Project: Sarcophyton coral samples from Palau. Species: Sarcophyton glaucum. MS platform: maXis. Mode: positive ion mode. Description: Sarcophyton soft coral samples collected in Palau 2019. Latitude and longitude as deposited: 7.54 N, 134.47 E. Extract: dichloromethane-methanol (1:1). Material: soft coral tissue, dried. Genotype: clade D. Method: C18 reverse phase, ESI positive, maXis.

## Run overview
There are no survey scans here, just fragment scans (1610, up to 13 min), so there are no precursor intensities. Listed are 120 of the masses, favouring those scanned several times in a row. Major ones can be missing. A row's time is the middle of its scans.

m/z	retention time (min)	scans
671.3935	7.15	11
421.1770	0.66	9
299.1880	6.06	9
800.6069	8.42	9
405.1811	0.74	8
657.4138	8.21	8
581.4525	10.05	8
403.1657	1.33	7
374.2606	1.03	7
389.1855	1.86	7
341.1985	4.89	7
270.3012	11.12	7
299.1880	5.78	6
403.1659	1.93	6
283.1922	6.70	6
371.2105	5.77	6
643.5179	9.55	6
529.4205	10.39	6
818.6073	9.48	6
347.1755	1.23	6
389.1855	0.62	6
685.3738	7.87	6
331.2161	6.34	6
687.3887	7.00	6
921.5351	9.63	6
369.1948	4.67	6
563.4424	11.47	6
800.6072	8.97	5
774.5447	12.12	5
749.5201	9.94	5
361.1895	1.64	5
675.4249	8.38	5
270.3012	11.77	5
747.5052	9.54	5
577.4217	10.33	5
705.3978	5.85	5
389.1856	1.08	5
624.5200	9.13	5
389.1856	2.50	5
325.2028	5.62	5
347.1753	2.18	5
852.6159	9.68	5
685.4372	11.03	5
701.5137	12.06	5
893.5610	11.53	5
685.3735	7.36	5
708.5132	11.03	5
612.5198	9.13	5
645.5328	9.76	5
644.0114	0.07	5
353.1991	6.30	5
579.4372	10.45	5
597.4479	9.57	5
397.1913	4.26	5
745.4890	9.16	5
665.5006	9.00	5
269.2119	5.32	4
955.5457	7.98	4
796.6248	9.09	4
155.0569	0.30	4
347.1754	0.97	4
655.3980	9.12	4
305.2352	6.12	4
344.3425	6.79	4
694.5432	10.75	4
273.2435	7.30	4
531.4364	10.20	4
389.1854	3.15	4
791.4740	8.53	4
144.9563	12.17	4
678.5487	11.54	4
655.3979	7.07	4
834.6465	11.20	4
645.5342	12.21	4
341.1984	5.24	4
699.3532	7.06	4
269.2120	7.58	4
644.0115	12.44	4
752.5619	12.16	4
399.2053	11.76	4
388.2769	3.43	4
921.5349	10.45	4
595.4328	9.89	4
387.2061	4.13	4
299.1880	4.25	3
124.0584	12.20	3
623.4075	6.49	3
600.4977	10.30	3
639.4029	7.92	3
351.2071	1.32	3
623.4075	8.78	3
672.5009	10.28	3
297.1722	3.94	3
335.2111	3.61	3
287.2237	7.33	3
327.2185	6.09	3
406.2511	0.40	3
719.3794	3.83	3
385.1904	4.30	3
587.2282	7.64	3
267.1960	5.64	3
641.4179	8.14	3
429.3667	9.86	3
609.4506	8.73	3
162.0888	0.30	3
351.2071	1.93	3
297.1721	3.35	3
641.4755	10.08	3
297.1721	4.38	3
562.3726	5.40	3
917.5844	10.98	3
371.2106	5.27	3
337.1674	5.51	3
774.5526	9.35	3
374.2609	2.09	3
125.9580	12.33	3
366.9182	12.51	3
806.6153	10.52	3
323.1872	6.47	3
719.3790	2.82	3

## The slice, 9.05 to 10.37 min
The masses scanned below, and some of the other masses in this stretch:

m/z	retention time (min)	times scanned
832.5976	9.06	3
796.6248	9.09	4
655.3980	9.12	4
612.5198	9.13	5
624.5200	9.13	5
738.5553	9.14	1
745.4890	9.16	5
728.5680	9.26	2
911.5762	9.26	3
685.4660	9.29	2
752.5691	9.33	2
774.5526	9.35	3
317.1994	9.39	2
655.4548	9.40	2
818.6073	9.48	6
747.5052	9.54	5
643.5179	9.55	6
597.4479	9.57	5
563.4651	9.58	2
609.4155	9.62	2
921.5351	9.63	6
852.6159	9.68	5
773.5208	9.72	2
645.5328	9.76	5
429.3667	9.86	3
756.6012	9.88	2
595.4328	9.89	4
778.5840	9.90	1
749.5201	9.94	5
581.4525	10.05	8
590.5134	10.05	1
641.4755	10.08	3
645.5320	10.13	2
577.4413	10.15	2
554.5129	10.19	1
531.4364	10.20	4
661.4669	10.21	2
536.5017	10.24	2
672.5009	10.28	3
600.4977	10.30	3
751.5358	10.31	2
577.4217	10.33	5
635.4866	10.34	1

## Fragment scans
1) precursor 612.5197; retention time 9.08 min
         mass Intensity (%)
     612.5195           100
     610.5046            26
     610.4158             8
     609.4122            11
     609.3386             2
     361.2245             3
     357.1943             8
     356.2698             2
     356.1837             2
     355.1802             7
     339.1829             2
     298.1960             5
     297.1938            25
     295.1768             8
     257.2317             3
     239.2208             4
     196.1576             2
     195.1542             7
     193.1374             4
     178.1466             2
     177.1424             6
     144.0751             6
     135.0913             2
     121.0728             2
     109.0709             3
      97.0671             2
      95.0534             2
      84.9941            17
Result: Fragments with one fitting formula: 135.0913 C8H11N2+.

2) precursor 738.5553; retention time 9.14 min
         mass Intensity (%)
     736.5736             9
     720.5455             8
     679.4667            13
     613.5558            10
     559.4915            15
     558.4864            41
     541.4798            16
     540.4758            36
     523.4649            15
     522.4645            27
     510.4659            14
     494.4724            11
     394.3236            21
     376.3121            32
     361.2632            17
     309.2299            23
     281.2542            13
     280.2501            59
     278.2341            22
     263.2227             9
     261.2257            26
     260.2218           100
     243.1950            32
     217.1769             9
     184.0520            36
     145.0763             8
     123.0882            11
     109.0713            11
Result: Not annotated.

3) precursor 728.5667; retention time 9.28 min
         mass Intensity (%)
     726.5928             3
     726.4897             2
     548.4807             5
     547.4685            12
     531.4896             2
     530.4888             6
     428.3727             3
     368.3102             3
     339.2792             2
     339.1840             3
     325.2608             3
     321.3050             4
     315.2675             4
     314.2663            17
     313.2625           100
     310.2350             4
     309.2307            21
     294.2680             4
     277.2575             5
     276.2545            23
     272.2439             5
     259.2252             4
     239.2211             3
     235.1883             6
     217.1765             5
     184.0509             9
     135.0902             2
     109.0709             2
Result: Best ion formula, uncertain: C41H78NO9+.

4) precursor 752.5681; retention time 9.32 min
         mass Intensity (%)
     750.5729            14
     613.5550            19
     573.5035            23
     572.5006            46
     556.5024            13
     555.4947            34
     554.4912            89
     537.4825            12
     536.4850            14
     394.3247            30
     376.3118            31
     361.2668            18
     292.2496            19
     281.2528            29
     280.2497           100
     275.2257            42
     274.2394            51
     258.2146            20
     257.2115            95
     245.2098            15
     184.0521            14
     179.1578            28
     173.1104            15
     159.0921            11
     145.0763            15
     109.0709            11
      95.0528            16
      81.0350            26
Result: No annotation.

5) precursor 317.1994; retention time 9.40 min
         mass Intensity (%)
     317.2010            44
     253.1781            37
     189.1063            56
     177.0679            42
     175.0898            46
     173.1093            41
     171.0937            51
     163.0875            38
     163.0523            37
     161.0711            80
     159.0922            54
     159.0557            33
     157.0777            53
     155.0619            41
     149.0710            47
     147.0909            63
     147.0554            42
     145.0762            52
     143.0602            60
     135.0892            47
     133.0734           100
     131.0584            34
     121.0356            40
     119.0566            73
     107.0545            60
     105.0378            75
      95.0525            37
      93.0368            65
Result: Fragments with one fitting formula: 143.0602 C9H7N2+.

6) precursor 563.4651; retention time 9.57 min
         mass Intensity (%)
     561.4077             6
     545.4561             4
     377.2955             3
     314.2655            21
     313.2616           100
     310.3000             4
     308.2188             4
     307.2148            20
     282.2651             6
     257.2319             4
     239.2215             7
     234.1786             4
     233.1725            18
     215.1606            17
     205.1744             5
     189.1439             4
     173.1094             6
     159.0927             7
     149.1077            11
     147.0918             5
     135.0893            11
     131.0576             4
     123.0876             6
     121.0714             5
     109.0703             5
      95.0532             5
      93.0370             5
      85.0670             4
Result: Fragments with one fitting formula: 149.1077 C9H13N2+.

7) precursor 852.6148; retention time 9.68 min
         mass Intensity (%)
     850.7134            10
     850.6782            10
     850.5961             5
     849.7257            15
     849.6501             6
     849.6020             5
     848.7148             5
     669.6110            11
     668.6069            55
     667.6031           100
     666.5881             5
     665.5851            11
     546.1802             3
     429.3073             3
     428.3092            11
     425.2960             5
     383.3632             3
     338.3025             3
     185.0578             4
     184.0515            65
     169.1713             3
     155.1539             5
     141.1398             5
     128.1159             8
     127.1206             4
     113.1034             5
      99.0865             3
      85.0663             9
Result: Best ion formula, uncertain: C48H87NO9P+.
Assigned peaks: 185.0578 C5H14O5P+; 667.6031 C45H79O3+

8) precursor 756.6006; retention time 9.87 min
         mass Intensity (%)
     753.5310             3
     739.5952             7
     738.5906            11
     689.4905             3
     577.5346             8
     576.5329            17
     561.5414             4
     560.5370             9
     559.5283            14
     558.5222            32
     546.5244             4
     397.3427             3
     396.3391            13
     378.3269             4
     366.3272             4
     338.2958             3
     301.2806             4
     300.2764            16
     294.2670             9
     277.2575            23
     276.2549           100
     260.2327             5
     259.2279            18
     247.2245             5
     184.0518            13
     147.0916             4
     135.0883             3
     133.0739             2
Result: Best ion formula, uncertain: C43H82NO9+. This scan alone may not settle the call.

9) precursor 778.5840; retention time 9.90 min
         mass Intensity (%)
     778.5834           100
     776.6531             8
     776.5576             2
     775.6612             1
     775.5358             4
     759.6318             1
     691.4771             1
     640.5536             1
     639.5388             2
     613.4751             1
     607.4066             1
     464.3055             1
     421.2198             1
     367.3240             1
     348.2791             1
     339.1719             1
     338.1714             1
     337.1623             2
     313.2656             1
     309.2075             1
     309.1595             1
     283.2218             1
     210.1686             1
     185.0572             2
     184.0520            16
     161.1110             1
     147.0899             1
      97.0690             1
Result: Best ion formula, uncertain: C43H81NNaO9+. This ion alone may not settle the call.
Assigned peaks: 184.0520 C12H8O2+•; 337.1623 C16H26NaO6+; 421.2198 C21H34NaO7+; 691.4771 C38H68NaO9+; 778.5834 precursor

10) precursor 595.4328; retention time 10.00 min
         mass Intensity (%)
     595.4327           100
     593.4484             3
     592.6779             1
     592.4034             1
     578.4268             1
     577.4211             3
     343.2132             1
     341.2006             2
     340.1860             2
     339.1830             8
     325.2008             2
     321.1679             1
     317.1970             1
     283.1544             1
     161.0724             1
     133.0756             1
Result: Losses from the precursor: H2O to 577.4211.

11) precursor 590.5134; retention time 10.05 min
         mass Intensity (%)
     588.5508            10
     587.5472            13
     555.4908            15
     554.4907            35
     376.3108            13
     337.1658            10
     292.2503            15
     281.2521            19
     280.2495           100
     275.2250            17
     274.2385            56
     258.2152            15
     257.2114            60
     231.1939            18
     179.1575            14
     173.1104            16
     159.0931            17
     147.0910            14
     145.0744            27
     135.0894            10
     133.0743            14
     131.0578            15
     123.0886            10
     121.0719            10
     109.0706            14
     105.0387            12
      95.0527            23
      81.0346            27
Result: Losses from the precursor: 2 H2O to 554.4907.

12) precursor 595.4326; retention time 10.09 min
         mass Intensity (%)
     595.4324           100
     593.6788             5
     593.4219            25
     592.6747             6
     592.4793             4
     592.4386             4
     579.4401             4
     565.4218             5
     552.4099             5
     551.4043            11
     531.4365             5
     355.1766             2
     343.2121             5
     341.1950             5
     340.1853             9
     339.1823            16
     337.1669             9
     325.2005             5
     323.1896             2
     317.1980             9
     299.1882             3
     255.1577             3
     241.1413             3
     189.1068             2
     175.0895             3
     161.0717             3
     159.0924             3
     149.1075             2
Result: Losses from the precursor: CH2O to 565.4218. Fragments with one fitting formula: 149.1075 C9H13N2+.

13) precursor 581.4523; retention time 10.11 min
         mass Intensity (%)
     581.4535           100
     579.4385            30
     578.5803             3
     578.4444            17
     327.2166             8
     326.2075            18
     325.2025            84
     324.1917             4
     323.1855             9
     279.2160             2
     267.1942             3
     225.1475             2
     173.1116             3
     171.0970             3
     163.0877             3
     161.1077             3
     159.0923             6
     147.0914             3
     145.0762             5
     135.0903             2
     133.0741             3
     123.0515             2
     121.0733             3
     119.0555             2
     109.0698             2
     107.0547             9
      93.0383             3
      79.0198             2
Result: No annotation.

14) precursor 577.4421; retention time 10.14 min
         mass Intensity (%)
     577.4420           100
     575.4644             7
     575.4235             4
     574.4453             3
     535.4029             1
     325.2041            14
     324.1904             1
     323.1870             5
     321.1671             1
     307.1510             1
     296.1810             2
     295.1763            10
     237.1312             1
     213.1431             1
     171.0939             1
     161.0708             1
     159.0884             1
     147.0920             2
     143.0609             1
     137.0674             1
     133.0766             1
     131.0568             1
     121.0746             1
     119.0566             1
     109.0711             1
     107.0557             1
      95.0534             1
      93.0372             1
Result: Fragments with one fitting formula: 143.0609 C9H7N2+.

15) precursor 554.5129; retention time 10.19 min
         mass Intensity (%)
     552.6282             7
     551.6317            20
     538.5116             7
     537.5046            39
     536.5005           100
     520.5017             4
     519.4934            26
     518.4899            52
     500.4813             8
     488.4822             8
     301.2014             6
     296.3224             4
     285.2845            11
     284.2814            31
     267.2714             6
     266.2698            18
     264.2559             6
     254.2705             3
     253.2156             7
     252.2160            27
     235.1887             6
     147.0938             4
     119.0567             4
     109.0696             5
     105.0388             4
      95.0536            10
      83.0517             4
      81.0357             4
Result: Losses from the precursor: H2O to 536.5005, 2 H2O to 518.4899.

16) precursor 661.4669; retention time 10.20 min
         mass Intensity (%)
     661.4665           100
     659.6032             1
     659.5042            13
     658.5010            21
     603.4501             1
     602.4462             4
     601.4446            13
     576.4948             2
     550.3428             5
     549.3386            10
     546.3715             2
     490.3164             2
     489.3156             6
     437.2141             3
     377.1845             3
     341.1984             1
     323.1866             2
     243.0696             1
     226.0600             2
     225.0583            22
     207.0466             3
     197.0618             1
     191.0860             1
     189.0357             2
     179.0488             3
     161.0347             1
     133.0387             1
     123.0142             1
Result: Best ion formula, uncertain: C37H66NaO8+.

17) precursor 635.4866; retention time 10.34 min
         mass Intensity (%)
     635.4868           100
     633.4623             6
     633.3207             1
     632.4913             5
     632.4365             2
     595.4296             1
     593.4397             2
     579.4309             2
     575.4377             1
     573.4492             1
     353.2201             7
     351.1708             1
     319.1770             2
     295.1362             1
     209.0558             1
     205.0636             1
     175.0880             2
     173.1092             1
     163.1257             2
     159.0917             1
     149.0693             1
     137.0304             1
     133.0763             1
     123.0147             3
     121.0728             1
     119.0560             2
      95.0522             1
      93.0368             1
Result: Losses from the precursor: C3H6 to 593.4397.

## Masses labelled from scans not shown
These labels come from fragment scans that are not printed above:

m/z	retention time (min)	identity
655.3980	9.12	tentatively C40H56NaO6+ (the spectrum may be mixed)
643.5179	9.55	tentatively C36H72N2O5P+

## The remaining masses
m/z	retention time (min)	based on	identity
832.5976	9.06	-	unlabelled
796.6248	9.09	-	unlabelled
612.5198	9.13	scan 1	unlabelled
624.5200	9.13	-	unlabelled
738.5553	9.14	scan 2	unlabelled
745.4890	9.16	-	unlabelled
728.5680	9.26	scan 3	tentatively C41H78NO9+
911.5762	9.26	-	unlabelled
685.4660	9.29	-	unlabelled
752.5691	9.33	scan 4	unlabelled
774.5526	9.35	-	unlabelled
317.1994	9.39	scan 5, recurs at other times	unlabelled (perhaps background, or a peak's tail)
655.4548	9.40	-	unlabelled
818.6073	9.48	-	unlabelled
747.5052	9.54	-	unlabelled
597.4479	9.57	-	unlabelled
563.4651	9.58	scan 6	unlabelled
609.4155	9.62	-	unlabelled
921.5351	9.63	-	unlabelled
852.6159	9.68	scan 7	tentatively C48H87NO9P+
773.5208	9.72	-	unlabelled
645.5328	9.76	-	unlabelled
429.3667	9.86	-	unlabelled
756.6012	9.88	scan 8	tentatively C43H82NO9+
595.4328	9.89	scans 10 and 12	unlabelled
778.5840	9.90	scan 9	tentatively C43H81NNaO9+
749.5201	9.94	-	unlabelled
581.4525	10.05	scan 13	unlabelled
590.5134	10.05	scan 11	unlabelled
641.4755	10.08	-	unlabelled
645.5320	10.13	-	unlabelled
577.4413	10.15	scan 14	unlabelled
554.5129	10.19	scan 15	unlabelled
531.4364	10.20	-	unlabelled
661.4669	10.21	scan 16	tentatively C37H66NaO8+
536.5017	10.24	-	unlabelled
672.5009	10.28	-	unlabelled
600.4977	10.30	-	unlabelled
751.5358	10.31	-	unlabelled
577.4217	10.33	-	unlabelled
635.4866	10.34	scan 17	unlabelled